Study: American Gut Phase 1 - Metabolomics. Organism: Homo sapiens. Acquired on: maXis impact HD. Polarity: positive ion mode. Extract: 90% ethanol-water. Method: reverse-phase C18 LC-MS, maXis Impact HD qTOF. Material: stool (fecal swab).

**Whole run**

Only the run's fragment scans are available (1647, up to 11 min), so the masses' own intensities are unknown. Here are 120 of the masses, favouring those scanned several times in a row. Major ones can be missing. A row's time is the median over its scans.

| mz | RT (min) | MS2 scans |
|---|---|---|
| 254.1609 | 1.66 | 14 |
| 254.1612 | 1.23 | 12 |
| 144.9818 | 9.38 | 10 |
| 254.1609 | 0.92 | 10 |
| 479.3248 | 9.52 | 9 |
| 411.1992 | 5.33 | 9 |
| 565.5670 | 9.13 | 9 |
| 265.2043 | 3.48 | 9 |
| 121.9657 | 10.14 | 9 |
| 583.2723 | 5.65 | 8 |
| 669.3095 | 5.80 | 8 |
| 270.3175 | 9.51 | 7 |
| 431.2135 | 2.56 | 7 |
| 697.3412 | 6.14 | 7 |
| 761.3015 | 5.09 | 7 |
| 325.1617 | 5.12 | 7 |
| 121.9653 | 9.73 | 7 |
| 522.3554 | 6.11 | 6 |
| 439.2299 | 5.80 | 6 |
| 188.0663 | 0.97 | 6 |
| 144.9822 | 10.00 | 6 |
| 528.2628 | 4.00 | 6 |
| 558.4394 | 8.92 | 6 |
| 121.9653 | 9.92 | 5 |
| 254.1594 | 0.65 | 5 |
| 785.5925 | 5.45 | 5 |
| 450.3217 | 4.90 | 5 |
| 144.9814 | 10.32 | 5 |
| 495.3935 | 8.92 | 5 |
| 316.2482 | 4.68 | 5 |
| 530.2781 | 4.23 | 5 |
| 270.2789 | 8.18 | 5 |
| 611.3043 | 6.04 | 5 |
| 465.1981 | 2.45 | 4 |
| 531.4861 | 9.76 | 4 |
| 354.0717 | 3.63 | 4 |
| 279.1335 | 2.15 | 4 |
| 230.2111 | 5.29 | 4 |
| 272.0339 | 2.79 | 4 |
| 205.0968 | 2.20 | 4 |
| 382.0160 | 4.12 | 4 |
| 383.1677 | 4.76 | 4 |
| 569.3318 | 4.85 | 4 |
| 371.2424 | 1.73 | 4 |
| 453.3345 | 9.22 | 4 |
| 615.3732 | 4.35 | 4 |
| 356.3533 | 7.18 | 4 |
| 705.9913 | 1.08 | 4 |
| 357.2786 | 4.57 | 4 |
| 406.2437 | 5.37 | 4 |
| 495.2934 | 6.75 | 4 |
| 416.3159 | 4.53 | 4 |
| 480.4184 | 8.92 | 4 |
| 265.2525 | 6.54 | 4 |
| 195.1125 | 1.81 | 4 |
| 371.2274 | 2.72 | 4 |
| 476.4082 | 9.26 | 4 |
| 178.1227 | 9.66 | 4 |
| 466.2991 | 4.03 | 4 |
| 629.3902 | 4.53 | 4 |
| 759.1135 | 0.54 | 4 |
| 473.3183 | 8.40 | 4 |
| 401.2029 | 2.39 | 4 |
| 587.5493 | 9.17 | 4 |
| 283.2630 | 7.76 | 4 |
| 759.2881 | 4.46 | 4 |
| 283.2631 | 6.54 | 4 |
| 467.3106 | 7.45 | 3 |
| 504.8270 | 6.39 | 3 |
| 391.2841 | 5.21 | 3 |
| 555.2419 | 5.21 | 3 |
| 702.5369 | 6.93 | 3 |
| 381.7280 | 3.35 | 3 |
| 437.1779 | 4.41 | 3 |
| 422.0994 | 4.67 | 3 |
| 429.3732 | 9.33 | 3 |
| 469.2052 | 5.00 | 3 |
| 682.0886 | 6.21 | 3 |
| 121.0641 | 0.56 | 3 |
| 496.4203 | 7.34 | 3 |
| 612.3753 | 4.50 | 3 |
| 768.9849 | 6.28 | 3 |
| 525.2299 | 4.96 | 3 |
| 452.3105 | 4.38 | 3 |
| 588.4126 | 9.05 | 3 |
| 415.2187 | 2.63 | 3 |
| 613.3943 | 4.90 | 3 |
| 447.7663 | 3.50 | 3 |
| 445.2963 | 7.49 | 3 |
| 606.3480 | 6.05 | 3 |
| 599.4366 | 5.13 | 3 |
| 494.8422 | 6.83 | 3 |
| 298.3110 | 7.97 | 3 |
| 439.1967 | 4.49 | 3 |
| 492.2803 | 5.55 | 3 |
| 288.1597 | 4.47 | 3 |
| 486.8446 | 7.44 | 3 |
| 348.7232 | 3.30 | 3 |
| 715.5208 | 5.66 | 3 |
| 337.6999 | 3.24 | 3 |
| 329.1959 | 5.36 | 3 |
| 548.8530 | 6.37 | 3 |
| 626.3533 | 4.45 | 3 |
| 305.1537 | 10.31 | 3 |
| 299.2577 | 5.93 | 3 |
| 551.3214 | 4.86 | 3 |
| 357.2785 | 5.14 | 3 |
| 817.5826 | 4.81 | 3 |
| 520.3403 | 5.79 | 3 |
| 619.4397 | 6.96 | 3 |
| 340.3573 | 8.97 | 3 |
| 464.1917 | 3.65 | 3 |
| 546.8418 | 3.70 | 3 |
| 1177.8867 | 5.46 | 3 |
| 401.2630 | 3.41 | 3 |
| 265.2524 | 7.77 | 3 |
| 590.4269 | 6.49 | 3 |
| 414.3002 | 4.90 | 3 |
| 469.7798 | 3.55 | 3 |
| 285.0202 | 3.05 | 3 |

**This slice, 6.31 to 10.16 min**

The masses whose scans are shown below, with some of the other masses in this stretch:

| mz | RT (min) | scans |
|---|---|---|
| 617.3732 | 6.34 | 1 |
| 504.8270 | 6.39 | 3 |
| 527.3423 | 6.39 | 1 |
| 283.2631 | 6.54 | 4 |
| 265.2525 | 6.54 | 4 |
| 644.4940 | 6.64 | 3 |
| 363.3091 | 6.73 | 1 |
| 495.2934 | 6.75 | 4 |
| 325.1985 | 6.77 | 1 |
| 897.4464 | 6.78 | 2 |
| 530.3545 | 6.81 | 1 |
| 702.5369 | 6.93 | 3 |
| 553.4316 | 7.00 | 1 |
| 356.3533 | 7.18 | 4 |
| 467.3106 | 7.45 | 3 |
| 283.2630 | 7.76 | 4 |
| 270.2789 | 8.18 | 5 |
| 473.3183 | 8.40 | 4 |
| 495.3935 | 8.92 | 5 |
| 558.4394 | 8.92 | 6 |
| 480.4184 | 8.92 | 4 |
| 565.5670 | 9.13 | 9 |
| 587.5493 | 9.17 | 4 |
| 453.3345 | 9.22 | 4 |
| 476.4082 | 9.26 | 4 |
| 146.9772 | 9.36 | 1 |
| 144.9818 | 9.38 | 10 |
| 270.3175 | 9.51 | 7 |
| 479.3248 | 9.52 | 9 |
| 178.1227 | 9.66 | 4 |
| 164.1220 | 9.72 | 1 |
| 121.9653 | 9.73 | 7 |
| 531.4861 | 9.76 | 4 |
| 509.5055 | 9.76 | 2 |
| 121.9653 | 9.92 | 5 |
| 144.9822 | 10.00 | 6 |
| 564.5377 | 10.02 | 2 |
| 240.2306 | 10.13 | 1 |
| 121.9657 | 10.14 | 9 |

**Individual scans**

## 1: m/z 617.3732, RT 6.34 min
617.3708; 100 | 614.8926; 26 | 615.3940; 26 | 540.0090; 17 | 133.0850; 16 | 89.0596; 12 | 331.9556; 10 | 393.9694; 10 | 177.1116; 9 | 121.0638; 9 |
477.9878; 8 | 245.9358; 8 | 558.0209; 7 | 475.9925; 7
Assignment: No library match. Formula: undetermined. By mass alone: 89.0596 C4H9O2+. Commonly read as 89.0596 (polyethylene glycol unit), though other structures fit.

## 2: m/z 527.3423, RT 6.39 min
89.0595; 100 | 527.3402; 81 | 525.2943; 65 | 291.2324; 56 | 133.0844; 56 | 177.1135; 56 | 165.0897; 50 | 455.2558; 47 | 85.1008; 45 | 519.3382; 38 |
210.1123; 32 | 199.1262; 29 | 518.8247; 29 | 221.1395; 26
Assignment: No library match. Formula: undetermined. By mass alone: 89.0595 C4H9O2+, 85.1008 C6H13+. Commonly read as 89.0595 (polyethylene glycol unit), though other structures fit.

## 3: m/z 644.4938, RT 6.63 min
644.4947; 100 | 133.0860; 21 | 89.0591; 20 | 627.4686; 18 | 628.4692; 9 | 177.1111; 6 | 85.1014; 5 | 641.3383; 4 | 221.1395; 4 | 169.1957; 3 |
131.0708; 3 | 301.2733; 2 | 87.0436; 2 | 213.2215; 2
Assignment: Ion C32H70NO11+, likely [M+NH4]+ of C32H66O11; structure open.
Candidates for C32H66O11 [M+NH4]+, with the chance of each: CCCCCCCCCCCCOCCOCCOCCOCCOCCOCCOCCOCCOCCOCCO: 0.51 | none of these: 0.49
Peaks: 85.1014 C6H13+ | 87.0436 C4H7O2+ | 89.0591 C4H9O2+ | 133.0860 C6H13O3+ | 177.1111 C8H17O4+ | 221.1395 C13H19NO2+• | 301.2733 C18H37O3+ | 644.4947 C32H70NO11+ (precursor)

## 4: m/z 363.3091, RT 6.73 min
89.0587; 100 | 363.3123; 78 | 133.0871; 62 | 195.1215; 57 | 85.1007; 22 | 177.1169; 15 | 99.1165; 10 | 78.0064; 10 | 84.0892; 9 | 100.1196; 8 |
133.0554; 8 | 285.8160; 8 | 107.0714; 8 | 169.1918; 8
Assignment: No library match. Formula: undetermined. By mass alone: 99.1165 C7H15+, 89.0587 C4H9O2+, 85.1007 C6H13+. Commonly read as 89.0587 (polyethylene glycol unit), though other structures fit.

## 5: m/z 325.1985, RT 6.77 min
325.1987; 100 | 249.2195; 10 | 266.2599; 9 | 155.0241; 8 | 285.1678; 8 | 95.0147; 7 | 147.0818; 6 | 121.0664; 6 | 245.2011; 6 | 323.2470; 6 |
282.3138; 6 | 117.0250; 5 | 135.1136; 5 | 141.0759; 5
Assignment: Composition C16H30NaO5+; not identified further. This ion alone may not settle the call.

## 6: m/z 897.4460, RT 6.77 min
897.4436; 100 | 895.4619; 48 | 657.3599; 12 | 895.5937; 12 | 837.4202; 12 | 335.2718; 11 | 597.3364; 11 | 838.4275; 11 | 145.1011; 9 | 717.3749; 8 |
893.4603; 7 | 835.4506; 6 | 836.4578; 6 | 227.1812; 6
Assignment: Best ion formula, uncertain: C43H70NaO18+. This scan alone may not settle the call.

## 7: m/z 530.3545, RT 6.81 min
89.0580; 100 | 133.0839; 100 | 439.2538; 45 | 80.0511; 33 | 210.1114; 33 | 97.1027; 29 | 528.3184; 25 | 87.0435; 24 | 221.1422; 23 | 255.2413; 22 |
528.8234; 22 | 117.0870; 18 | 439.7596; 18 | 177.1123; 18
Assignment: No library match. Formula: undetermined. By mass alone: 87.0435 C4H7O2+.

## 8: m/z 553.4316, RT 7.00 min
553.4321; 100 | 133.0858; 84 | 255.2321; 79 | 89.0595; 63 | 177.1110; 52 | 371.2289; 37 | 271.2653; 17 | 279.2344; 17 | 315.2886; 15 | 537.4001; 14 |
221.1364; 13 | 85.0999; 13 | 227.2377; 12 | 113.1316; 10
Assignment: Ion C29H61O9+, likely [M+H]+ of C29H60O9; structure open.
Candidates for C29H60O9 [M+H]+, with the chance of each: CCCCCCCCCCCCCOCCOCCOCCOCCOCCOCCOCCOCCO: 0.23 | none of these: 0.77
Peaks: 85.0999 C6H13+ | 89.0595 C4H9O2+ | 113.1316 C8H17+ | 133.0858 C6H13O3+ | 177.1110 C8H17O4+ | 315.2886 C19H39O3+ | 553.4321 C29H61O9+ (precursor)

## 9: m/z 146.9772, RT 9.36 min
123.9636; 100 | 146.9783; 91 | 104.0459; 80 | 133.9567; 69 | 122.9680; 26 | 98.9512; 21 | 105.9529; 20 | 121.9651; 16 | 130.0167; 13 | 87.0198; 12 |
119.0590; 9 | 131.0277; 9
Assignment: Reads as inorganic or metal-containing ion. This scan alone may not settle the call.

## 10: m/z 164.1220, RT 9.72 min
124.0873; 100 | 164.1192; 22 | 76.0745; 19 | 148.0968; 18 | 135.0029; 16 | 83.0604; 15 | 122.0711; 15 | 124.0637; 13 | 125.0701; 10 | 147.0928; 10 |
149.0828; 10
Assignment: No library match. Formula: undetermined.

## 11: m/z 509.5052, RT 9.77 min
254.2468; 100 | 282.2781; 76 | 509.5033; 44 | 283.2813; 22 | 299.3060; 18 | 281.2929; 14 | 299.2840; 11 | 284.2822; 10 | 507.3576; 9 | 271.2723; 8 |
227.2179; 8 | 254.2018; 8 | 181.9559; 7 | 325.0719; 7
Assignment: Best ion formula, uncertain: C32H65N2O2+. This scan alone may not settle the call.
Candidates for C32H64N2O2 [M+H]+, with the chance of each: N-[2-(tetradecanoylamino)ethyl]hexadecanamide, CCCCCCCCCCCCCCCC(=O)NCCNC(=O)CCCCCCCCCCCCC: 0.09 | N-[4-(tetradecanoylamino)butyl]tetradecanamide, CCCCCCCCCCCCCC(=O)NCCCCNC(=O)CCCCCCCCCCCCC: 0.03 | none of these: 0.88
Peaks: 254.2468 C16H32NO+ | 271.2723 C16H35N2O+ | 281.2929 C18H37N2+ | 282.2781 C18H36NO+ | 509.5033 C32H65N2O2+ (precursor)

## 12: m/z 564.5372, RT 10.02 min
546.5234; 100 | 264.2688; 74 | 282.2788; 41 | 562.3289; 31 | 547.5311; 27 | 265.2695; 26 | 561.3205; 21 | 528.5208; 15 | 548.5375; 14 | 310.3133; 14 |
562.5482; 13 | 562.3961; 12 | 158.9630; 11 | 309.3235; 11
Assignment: Cer 18:1;O2/18:1, C36H69NO3, [M+H]+; ceramide by its class-specific fragments.
Peaks: 282.2788 C18H36NO+ | 546.5234 C36H68NO2+ loss of H2O

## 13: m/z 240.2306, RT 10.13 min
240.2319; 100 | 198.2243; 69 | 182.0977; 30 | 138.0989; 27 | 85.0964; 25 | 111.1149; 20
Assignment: Best ion formula, uncertain: C15H30NO+. This scan alone may not settle the call. Much of the strong signal is not assigned to this ion.

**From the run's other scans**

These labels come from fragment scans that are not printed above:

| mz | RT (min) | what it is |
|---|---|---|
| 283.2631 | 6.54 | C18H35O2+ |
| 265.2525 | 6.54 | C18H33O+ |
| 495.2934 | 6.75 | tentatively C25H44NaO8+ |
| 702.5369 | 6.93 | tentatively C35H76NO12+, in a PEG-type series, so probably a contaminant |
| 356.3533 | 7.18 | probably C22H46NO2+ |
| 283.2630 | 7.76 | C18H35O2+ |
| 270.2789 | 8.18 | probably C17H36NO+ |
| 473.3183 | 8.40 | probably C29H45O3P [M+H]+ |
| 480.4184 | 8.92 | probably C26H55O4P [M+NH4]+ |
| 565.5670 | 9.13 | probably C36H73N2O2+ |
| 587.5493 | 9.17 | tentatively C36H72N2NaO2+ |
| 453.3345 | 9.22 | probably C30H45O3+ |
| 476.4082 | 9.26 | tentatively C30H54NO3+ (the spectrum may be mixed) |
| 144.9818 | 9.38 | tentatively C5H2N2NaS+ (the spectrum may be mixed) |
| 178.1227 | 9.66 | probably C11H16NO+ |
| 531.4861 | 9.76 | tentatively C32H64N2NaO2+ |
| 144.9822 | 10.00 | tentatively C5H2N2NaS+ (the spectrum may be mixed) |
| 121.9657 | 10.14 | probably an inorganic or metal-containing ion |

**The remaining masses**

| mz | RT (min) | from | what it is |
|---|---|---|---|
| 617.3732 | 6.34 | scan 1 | no label |
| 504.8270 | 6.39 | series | likely an ethoxylated polymer, in a series with steps of C2H4O |
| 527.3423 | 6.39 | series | likely an ethoxylated polymer, in a series with steps of C2H4O |
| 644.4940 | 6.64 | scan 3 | probably C32H66O11 [M+NH4]+, in a PEG-type series, so probably a contaminant |
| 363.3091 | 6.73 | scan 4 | no label |
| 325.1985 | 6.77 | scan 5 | probably C16H30NaO5+ |
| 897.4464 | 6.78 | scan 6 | tentatively C43H70NaO18+ |
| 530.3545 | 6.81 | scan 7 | no label |
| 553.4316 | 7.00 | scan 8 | probably C29H60O9 [M+H]+ |
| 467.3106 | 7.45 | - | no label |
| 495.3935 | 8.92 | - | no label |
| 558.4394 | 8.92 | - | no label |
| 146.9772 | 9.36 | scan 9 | probably an inorganic or metal-containing ion |
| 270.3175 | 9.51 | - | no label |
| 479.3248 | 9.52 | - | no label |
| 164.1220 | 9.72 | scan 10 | no label |
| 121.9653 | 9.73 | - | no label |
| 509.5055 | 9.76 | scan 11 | tentatively C32H65N2O2+ |
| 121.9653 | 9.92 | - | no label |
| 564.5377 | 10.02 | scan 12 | Cer 18:1;O2/18:1, C36H69NO3 [M+H]+ |
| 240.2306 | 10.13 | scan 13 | tentatively C15H30NO+ (the spectrum may be mixed) |